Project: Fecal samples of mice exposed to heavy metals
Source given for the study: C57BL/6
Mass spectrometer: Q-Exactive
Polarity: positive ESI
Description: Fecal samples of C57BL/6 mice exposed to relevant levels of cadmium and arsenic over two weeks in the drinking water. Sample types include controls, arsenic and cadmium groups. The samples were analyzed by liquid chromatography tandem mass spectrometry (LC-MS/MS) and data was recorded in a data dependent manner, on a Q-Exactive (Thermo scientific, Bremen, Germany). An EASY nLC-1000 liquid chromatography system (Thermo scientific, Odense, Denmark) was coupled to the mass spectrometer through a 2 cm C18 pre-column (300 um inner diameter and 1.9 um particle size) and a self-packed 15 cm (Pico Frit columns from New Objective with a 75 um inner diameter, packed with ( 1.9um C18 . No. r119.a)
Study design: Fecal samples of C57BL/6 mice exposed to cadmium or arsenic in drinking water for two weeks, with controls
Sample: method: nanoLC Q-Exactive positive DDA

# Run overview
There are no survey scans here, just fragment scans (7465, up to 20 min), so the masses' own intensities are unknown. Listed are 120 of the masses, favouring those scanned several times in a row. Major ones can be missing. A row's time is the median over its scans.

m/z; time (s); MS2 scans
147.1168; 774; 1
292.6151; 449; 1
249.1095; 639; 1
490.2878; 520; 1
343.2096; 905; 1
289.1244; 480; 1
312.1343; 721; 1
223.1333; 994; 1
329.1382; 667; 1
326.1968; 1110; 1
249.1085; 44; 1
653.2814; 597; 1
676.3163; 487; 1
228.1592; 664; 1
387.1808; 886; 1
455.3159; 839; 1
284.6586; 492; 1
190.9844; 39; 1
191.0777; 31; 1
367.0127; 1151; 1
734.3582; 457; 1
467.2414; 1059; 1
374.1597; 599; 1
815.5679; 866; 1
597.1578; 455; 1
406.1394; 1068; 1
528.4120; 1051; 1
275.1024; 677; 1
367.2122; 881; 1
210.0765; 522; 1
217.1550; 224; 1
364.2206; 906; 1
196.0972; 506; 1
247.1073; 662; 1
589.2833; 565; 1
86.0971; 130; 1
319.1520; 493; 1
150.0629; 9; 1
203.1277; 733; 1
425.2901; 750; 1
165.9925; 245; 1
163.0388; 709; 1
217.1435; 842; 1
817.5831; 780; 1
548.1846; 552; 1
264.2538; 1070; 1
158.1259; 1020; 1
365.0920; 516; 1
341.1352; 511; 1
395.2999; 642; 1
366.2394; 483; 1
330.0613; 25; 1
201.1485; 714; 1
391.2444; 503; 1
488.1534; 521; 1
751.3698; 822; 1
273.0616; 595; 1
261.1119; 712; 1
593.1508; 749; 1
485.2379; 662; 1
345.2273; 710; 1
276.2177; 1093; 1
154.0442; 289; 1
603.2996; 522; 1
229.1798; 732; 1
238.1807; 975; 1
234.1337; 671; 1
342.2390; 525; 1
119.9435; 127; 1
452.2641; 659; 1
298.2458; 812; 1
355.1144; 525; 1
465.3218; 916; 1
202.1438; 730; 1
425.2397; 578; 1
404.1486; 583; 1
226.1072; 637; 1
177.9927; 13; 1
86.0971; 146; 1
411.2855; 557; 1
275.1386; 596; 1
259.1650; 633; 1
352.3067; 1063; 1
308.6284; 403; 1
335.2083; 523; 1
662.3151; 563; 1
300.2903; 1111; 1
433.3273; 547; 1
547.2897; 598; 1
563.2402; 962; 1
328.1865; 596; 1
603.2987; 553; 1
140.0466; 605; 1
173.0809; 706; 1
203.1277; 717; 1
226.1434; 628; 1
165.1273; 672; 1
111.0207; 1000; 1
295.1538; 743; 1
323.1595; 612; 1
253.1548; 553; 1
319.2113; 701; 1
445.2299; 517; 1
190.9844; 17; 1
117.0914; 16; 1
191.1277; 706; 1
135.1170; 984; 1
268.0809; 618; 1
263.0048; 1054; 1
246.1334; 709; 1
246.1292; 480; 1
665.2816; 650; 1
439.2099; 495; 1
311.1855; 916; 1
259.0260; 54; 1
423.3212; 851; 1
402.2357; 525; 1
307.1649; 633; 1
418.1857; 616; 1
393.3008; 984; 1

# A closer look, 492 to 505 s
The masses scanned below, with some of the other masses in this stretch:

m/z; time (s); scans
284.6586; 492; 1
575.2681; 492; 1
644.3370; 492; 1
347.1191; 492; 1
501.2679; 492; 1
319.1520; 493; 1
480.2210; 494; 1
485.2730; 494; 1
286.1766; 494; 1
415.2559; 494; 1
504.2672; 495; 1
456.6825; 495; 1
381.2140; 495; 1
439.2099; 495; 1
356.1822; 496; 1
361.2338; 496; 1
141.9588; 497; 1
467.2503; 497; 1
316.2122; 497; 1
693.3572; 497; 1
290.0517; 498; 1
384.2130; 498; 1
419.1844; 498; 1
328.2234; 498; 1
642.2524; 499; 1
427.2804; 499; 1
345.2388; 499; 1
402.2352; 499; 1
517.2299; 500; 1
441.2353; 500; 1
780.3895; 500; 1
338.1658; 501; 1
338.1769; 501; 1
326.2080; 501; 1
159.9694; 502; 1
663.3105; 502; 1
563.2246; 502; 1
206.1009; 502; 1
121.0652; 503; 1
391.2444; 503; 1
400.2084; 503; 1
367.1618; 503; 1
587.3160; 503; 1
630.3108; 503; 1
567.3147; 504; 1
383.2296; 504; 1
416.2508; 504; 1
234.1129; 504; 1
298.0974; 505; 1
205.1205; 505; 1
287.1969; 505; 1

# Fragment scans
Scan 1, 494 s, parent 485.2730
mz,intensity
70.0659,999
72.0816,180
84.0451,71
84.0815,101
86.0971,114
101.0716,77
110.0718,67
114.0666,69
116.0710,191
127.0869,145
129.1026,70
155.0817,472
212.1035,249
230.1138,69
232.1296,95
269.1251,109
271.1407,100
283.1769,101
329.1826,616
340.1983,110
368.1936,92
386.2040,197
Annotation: Ion C21H37N6O7+, likely [M+H]+ of C21H36N6O7; structure open. Estimated probability 0.97. Likely class: Polypeptides.
Fragment ions:
  70.0659 C4H8N+
  72.0816 C4H10N+
  84.0451 C4H6NO+
  84.0815 C5H10N+
  86.0971 C5H12N+
  101.0716 C4H9N2O+
  110.0718 C5H8N3+
  114.0666 C4H8N3O+
  116.0710 C5H10NO2+
  127.0869 C6H11N2O+
  129.1026 C6H13N2O+
  155.0817 C7H11N2O2+
  212.1035 C9H14N3O3+
  230.1138 C9H16N3O4+
  232.1296 C9H18N3O4+
  269.1251 C11H17N4O4+
  271.1407 C11H19N4O4+
  329.1826 C14H25N4O5+
  340.1983 C15H26N5O4+
  368.1936 C16H26N5O5+
  386.2040 C16H28N5O6+

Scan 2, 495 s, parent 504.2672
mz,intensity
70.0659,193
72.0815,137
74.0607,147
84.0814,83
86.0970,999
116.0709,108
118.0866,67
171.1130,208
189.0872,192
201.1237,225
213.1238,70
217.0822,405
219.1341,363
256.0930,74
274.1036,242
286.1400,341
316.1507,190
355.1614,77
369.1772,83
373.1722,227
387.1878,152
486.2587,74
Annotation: Ion C21H38N5O9+, likely [M+H]+ of C21H37N5O9; structure open. Estimated probability 0.99. Likely class: Polypeptides.
Fragment ions:
  70.0659 C4H8N+
  72.0815 C4H10N+
  74.0607 C3H8NO+
  84.0814 C5H10N+
  86.0970 C5H12N+
  116.0709 C5H10NO2+
  118.0866 C5H12NO2+
  171.1130 C8H15N2O2+
  189.0872 C7H13N2O4+
  201.1237 C9H17N2O3+
  213.1238 C10H17N2O3+
  217.0822 C8H13N2O5+
  219.1341 C9H19N2O4+
  256.0930 C10H14N3O5+
  274.1036 C10H16N3O6+
  286.1400 C12H20N3O5+
  316.1507 C13H22N3O6+
  355.1614 C15H23N4O6+
  369.1772 C16H25N4O6+
  373.1722 C15H25N4O7+
  387.1878 C16H27N4O7+
  486.2587 C21H36N5O8+

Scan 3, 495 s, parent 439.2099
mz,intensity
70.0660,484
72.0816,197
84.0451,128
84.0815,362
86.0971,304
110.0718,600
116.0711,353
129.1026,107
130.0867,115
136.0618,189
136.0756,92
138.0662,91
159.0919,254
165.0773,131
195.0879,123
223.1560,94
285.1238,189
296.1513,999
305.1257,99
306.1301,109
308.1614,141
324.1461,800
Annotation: [M+H]+ of C22H26N6O4; probably NC(Cc1cnc[nH]1)C(=O)NC(Cc1c[nH]c2ccccc12)C(=O)N1CCCC1C(=O)O or a near isomer. Estimated probability 0.75. Likely class: Carboxylic acids and derivatives.
Fragment ions:
  70.0660 C4H8N+
  72.0816 C4H10N+
  84.0451 C4H6NO+
  84.0815 C5H10N+
  86.0971 C5H12N+
  110.0718 C5H8N3+
  116.0711 C5H10NO2+
  129.1026 C6H13N2O+
  130.0867 C6H12NO2+
  136.0756 C8H10NO+
  138.0662 C6H8N3O+
  159.0919 C10H11N2+
  165.0773 C7H9N4O+
  195.0879 C8H11N4O2+
  223.1560 C11H19N4O+
  285.1238 C16H17N2O3+
  296.1513 C16H18N5O+
  305.1257 C14H17N4O4+
  308.1614 C15H22N3O4+
  324.1461 C17H18N5O2+

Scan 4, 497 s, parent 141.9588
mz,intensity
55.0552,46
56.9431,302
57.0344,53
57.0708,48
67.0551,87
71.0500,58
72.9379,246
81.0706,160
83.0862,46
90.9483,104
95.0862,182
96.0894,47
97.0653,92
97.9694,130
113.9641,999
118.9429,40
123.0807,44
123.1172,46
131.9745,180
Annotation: Likely iron adduct ion: FeC3H4NO2+. Estimated probability 0.97.

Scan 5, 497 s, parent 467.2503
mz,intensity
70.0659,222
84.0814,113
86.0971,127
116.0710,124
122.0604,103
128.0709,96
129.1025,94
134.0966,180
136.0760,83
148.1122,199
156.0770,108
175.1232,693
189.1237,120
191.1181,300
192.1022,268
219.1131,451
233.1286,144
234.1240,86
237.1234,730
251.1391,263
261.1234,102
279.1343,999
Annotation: Best ion formula, uncertain: C22H35N4O7+. Estimated probability 0.56.
Fragment ions:
  70.0659 C4H8N+
  84.0814 C5H10N+
  86.0971 C5H12N+
  116.0710 C5H10NO2+
  122.0604 C7H8NO+
  128.0709 C6H10NO2+
  129.1025 C6H13N2O+
  134.0966 C9H12N+
  136.0760 C8H10NO+
  148.1122 C10H14N+
  156.0770 C6H10N3O2+
  175.1232 C11H15N2+
  189.1237 C8H17N2O3+
  191.1181 C11H15N2O+
  192.1022 C11H14NO2+
  219.1131 C12H15N2O2+
  233.1286 C13H17N2O2+
  234.1240 C12H16N3O2+
  237.1234 C12H17N2O3+
  251.1391 C13H19N2O3+
  261.1234 C14H17N2O3+
  279.1343 C14H19N2O4+

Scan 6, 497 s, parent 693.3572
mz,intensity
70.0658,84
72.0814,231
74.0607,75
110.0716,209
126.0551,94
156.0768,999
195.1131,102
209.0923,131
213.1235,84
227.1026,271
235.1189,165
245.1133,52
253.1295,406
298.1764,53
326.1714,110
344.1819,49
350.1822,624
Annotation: Best ion formula, uncertain: C31H49N8O10+. Estimated probability 0.82.
Fragment ions:
  70.0658 C4H8N+
  72.0814 C4H10N+
  74.0607 C3H8NO+
  110.0716 C5H8N3+
  126.0551 C6H8NO2+
  156.0768 C6H10N3O2+
  195.1131 C10H15N2O2+
  209.0923 C10H13N2O3+
  213.1235 C10H17N2O3+
  227.1026 C10H15N2O4+
  245.1133 C10H17N2O5+
  298.1764 C14H24N3O4+
  326.1714 C15H24N3O5+
  344.1819 C15H26N3O6+

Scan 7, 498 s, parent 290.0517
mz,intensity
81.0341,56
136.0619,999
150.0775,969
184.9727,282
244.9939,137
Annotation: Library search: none. Tentative formulas, best first: C10H12NO9+ 0.47. Mass differences fit C2H7N to 244.9939. Low-mass fragments fit 81.0341 C5H5O+.

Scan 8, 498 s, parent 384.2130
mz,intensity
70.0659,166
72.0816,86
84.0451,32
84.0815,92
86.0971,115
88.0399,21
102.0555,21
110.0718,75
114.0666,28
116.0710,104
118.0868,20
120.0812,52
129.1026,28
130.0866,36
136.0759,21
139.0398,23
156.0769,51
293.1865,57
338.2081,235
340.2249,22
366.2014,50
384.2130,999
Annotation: [M+H]+ of C18H29N3O6; a weak lead is CCCNC(=O)C1OC1C(=O)NC(C(=O)N1CCCC1C(=O)O)C(C)CC or something close to it. Estimated probability 0.51.
Fragment ions:
  70.0659 C4H8N+
  72.0816 C4H10N+
  84.0451 C4H6NO+
  84.0815 C5H10N+
  86.0971 C5H12N+
  88.0399 C3H6NO2+
  102.0555 C4H8NO2+
  110.0718 C5H8N3+
  114.0666 C4H8N3O+
  116.0710 C5H10NO2+
  118.0868 C5H12NO2+
  120.0812 C8H10N+
  129.1026 C6H13N2O+
  130.0866 C6H12NO2+
  136.0759 C8H10NO+
  139.0398 C7H7O3+
  156.0769 C6H10N3O2+
  293.1865 C16H25N2O3+
  338.2081 C17H28N3O4+
  340.2249 C17H30N3O4+
  384.2130 C18H30N3O6+ (precursor)
Possible structures for C18H29N3O6 [M+H]+ (probability):
  16% CCCNC(=O)C1OC1C(=O)NC(C(=O)N1CCCC1C(=O)O)C(C)CC
  84% something else

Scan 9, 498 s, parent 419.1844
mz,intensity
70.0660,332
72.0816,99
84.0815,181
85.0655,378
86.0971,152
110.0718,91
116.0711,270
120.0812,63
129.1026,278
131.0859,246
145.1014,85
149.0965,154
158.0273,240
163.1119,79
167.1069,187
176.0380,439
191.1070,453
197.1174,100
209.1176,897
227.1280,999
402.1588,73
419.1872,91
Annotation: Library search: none. Tentative formulas, best first: C18H31N2O7S+ 0.65. The first would be C18H30N2O7S as [M+H]+. Assuming C18H31N2O7S+: assigned ions: 402.1588 C18H28NO7S+, 227.1280 C12H19O4+, 209.1176 C12H17O3+, 197.1174 C11H17O3+, 191.1070 C12H15O2+, 176.0380 C6H10NO3S+, 167.1069 C10H15O2+, 163.1119 C11H15O+, 158.0273 C6H8NO2S+, 149.0965 C10H13O+, 145.1014 C11H13+, 131.0859 C10H11+, 129.1026 C6H13N2O+, 120.0812 C8H10N+, 116.0711 C5H10NO2+, 86.0971 C5H12N+, 85.0655 C5H9O+, 84.0815 C5H10N+, 72.0816 C4H10N+, 70.0660 C4H8N+.

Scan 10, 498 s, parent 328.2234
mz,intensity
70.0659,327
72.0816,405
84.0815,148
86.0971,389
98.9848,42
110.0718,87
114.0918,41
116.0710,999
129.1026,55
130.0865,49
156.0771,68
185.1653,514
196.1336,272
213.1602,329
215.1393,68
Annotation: Ion C16H30N3O4+, likely [M+H]+ of C16H29N3O4; structure open. Estimated probability 0.96. Likely class: Carboxylic acids and derivatives.
Fragment ions:
  70.0659 C4H8N+
  72.0816 C4H10N+
  84.0815 C5H10N+
  86.0971 C5H12N+
  110.0718 C5H8N3+
  114.0918 C6H12NO+
  116.0710 C5H10NO2+
  129.1026 C6H13N2O+
  130.0865 C6H12NO2+
  156.0771 C6H10N3O2+
  185.1653 C10H21N2O+
  196.1336 C11H18NO2+
  213.1602 C11H21N2O2+
  215.1393 C10H19N2O3+
Possible structures for C16H29N3O4 [M+H]+ (probability):
  10% Ile-Val-Pro, CCC(C)C(N)C(=O)NC(C(=O)N1CCCC1C(=O)O)C(C)C
  8% Val-Ile-Pro, CCC(C)C(NC(=O)C(N)C(C)C)C(=O)N1CCCC1C(=O)O
  6% Leu-Val-Pro, CC(C)CC(N)C(=O)NC(C(=O)N1CCCC1C(=O)O)C(C)C
  4% Val-Leu-Pro, CC(C)CC(NC(=O)C(N)C(C)C)C(=O)N1CCCC1C(=O)O
  72% something else

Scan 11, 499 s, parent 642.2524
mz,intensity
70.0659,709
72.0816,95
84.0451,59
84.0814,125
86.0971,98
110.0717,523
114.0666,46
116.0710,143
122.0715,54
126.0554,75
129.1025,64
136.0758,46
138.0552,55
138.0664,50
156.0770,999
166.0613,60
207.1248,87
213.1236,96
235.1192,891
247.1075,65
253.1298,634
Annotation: The ion is C29H36N7O10+. Estimated probability 0.98. Likely class: Polypeptides.
Fragment ions:
  70.0659 C4H8N+
  72.0816 C4H10N+
  84.0451 C4H6NO+
  84.0814 C5H10N+
  86.0971 C5H12N+
  110.0717 C5H8N3+
  114.0666 C4H8N3O+
  116.0710 C5H10NO2+
  122.0715 C6H8N3+
  126.0554 C6H8NO2+
  129.1025 C6H13N2O+
  136.0758 C8H10NO+
  138.0552 C7H8NO2+
  138.0664 C6H8N3O+
  156.0770 C6H10N3O2+
  166.0613 C7H8N3O2+
  207.1248 C10H15N4O+
  213.1236 C10H17N2O3+

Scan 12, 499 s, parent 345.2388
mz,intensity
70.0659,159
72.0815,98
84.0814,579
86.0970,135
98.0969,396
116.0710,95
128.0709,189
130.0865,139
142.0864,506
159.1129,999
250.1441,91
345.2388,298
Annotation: Formula only (level 4): C17H32N2O5, [M+H]+.
Fragment ions:
  70.0659 C4H8N+
  72.0815 C4H10N+
  84.0814 C5H10N+
  86.0970 C5H12N+
  98.0969 C6H12N+
  116.0710 C5H10NO2+
  128.0709 C6H10NO2+
  130.0865 C6H12NO2+
  142.0864 C7H12NO2+
  159.1129 C7H15N2O2+
  250.1441 C14H20NO3+
  345.2388 C17H33N2O5+ (precursor)

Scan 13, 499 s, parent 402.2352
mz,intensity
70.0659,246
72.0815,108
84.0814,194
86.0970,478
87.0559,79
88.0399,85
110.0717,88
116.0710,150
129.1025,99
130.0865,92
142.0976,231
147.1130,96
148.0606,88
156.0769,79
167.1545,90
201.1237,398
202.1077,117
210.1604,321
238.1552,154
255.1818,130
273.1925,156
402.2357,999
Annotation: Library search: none. Tentative formulas, best first: C17H32N5O6+ 0.13. Mass differences fit C5H7NO3 to 273.1925. Low-mass fragments fit 167.1545 C10H19N2+, 156.0769 C6H10N3O2+, 147.1130 C6H15N2O2+, 142.0976 C6H12N3O+, 116.0710 C5H10NO2+, 110.0717 C5H8N3+, 88.0399 C3H6NO2+, 87.0559 C3H7N2O+, 86.0970 C5H12N+, 84.0814 C5H10N+, 72.0815 C4H10N+, 70.0659 C4H8N+.

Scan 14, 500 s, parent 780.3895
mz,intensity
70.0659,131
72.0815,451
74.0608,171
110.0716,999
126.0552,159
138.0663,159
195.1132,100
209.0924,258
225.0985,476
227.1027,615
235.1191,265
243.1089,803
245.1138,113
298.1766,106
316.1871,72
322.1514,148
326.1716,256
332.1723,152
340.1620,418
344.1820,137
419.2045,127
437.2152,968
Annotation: Best ion formula, uncertain: C34H54N9O12+. Estimated probability 0.69.
Fragment ions:
  70.0659 C4H8N+
  72.0815 C4H10N+
  74.0608 C3H8NO+
  110.0716 C5H8N3+
  126.0552 C6H8NO2+
  138.0663 C6H8N3O+
  195.1132 C10H15N2O2+
  209.0924 C10H13N2O3+
  227.1027 C10H15N2O4+
  298.1766 C14H24N3O4+
  316.1871 C14H26N3O5+
  326.1716 C15H24N3O5+
Possible structures for C34H53N9O12 [M+H]+ (probability):
  16% CC(=O)NC(C(=O)NC(C(=O)NC(C(=O)N1CCCC1C(=O)N1CCCC1C(=O)NC(Cc1cnc[nH]1)C(=O)NC(CO)C(=O)O)C(C)C)C(C)O)C(C)O (in silico)
  84% something else

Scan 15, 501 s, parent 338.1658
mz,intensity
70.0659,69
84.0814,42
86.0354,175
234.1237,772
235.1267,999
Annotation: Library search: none. Formula: undetermined. Low-mass fragments fit 70.0659 C4H8N+.

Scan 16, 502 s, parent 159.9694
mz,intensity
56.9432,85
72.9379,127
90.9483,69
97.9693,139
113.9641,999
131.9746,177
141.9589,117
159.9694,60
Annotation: Likely inorganic or metal-containing ion. Estimated probability 0.80.

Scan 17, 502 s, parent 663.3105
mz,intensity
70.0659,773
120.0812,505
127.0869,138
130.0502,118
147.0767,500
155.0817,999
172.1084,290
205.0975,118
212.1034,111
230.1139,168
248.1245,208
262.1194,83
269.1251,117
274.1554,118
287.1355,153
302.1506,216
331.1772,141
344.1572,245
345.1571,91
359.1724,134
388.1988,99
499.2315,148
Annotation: Ion C29H43N8O10+, likely [M+H]+ of C29H42N8O10; structure open. Estimated probability 0.84. Likely class: Polypeptides.
Fragment ions:
  70.0659 C4H8N+
  120.0812 C8H10N+
  127.0869 C6H11N2O+
  130.0502 C5H8NO3+
  147.0767 C5H11N2O3+
  155.0817 C7H11N2O2+
  172.1084 C7H14N3O2+
  205.0975 C11H13N2O2+
  212.1034 C9H14N3O3+
  230.1139 C9H16N3O4+
  248.1245 C9H18N3O5+
  262.1194 C13H16N3O3+
  274.1554 C15H20N3O2+
  302.1506 C16H20N3O3+

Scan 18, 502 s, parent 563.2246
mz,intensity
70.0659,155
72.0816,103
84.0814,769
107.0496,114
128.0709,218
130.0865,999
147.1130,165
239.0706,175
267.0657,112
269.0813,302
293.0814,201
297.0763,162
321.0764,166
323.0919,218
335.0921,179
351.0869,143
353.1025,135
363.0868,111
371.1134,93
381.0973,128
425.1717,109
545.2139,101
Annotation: Ion C27H35N2O11+, likely [M+H]+ of C27H34N2O11; structure open. Estimated probability 0.71.
Fragment ions:
  70.0659 C4H8N+
  72.0816 C4H10N+
  84.0814 C5H10N+
  107.0496 C7H7O+
  128.0709 C6H10NO2+
  130.0865 C6H12NO2+
  147.1130 C6H15N2O2+
  239.0706 C15H11O3+
  267.0657 C16H11O4+
  269.0813 C16H13O4+
  293.0814 C18H13O4+
  297.0763 C17H13O5+
  323.0919 C19H15O5+
  353.1025 C20H17O6+
  371.1134 C20H19O7+
  425.1717 C23H25N2O6+
  545.2139 C27H33N2O10+

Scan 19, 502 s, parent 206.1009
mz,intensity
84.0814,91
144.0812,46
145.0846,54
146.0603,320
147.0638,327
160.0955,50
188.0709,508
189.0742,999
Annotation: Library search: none. Formula: undetermined. Mass differences fit NH3 to 189.0742.

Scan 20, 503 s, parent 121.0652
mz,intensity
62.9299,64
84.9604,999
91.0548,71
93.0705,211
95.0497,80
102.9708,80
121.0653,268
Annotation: Best ion formula, uncertain: C8H9O+. This spectrum alone may not be enough to confirm it. Some main peaks are unassigned, so the spectrum may be mixed.

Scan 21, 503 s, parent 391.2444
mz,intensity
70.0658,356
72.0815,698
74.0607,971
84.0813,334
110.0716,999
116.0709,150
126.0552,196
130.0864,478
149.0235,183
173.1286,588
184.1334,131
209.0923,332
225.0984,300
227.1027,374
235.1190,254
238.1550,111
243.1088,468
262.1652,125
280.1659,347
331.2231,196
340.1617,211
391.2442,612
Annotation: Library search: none. Formula: undetermined. Mass differences fit C2H4O2 to 331.2231. Low-mass fragments fit 116.0709 C5H10NO2+, 110.0716 C5H8N3+, 84.0813 C5H10N+, 74.0607 C3H8NO+, 72.0815 C4H10N+, 70.0658 C4H8N+.

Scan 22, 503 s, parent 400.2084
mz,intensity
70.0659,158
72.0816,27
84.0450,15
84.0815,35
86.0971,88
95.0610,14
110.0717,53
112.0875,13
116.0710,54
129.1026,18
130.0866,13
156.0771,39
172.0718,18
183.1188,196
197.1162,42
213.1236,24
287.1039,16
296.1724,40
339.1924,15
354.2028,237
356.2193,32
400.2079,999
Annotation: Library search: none. Formula: undetermined. Mass differences fit CO2 to 356.2193, CH2O2 to 354.2028. Low-mass fragments fit 172.0718 C6H10N3O3+, 156.0771 C6H10N3O2+, 116.0710 C5H10NO2+, 95.0610 C5H7N2+, 86.0971 C5H12N+, 84.0815 C5H10N+, 84.0450 C4H6NO+, 72.0816 C4H10N+, 70.0659 C4H8N+.

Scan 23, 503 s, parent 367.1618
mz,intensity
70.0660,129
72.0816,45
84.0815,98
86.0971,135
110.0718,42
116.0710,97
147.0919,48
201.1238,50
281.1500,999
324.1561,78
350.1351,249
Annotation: Best ion formula, uncertain: C16H23N4O6+. Estimated probability 0.81.
Fragment ions:
  70.0660 C4H8N+
  72.0816 C4H10N+
  84.0815 C5H10N+
  86.0971 C5H12N+
  110.0718 C5H8N3+
  116.0710 C5H10NO2+
  147.0919 C9H11N2+
  201.1238 C9H17N2O3+
  281.1500 C14H21N2O4+
  324.1561 C15H22N3O5+
  350.1351 C16H20N3O6+

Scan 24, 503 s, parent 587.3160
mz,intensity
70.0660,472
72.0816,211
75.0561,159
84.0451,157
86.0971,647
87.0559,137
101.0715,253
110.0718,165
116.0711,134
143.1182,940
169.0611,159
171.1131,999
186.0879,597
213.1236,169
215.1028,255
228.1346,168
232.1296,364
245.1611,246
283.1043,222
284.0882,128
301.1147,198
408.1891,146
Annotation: Ion C24H43N8O9+, likely [M+H]+ of C24H42N8O9; structure open. Estimated probability 0.92. Likely class: Carboxylic acids and derivatives.
Fragment ions:
  70.0660 C4H8N+
  72.0816 C4H10N+
  75.0561 C2H7N2O+
  84.0451 C4H6NO+
  86.0971 C5H12N+
  87.0559 C3H7N2O+
  101.0715 C4H9N2O+
  110.0718 C5H8N3+
  116.0711 C5H10NO2+
  143.1182 C7H15N2O+
  169.0611 C7H9N2O3+
  171.1131 C8H15N2O2+
  186.0879 C7H12N3O3+
  213.1236 C10H17N2O3+
  215.1028 C9H15N2O4+
  228.1346 C10H18N3O3+
  232.1296 C9H18N3O4+
  245.1611 C10H21N4O3+
  284.0882 C11H14N3O6+
  301.1147 C11H17N4O6+
  408.1891 C18H26N5O6+

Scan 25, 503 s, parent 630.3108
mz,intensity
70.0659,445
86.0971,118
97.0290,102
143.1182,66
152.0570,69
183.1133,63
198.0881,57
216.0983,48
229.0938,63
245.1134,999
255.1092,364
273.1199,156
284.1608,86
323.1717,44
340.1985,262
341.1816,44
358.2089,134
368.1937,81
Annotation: Ion C26H44N7O11+, likely [M+H]+ of C26H43N7O11; structure open. Estimated probability 0.98.
Fragment ions:
  70.0659 C4H8N+
  86.0971 C5H12N+
  97.0290 C5H5O2+
  143.1182 C7H15N2O+
  152.0570 C5H6N5O+
  183.1133 C9H15N2O2+
  198.0881 C8H12N3O3+
  216.0983 C8H14N3O4+
  245.1134 C10H17N2O5+
  284.1608 C13H22N3O4+

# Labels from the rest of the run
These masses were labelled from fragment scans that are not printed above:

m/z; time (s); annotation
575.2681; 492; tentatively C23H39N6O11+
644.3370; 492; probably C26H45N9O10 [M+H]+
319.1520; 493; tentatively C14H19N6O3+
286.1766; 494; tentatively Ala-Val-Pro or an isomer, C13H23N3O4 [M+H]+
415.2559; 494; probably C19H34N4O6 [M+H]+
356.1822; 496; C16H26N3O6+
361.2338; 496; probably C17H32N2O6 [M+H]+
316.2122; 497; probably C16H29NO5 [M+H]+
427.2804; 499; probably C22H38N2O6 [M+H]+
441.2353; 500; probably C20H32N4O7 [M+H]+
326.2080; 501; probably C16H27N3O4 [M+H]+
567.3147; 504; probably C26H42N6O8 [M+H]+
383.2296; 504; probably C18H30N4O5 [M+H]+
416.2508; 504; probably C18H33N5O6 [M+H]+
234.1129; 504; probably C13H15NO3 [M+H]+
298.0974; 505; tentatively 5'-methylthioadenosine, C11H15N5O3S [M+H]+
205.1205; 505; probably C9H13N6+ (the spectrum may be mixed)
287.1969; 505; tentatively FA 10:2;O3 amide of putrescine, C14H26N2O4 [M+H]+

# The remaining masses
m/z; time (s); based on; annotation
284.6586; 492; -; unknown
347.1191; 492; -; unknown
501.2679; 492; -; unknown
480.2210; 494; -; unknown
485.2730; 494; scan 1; probably C21H36N6O7 [M+H]+
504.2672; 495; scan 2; probably C21H37N5O9 [M+H]+
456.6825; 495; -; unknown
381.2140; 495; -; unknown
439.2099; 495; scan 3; likely NC(Cc1cnc[nH]1)C(=O)NC(Cc1c[nH]c2ccccc12)C(=O)N1CCCC1C(=O)O or an isomer, C22H26N6O4 [M+H]+
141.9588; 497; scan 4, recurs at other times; probably an iron adduct ion (perhaps background, or a peak's tail)
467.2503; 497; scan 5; tentatively C22H35N4O7+
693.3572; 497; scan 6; tentatively C31H49N8O10+
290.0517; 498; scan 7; unknown
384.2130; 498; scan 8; tentatively CCCNC(=O)C1OC1C(=O)NC(C(=O)N1CCCC1C(=O)O)C(C)CC or an isomer, C18H29N3O6 [M+H]+
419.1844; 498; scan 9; unknown
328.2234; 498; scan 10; probably C16H29N3O4 [M+H]+
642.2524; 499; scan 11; C29H36N7O10+
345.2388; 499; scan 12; probably C17H32N2O5 [M+H]+
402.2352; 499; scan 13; unknown
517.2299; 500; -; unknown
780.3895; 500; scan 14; tentatively C34H54N9O12+
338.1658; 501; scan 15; unknown
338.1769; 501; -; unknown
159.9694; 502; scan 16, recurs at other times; probably an inorganic or metal-containing ion (perhaps background, or a peak's tail)
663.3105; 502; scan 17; probably C29H42N8O10 [M+H]+
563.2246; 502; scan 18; probably C27H34N2O11 [M+H]+
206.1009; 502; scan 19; unknown
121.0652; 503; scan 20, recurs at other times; tentatively C8H9O+ (the spectrum may be mixed) (perhaps background, or a peak's tail)
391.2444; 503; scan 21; unknown
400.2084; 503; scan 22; unknown
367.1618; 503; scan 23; tentatively C16H23N4O6+
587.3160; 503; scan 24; probably C24H42N8O9 [M+H]+
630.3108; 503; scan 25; probably C26H43N7O11 [M+H]+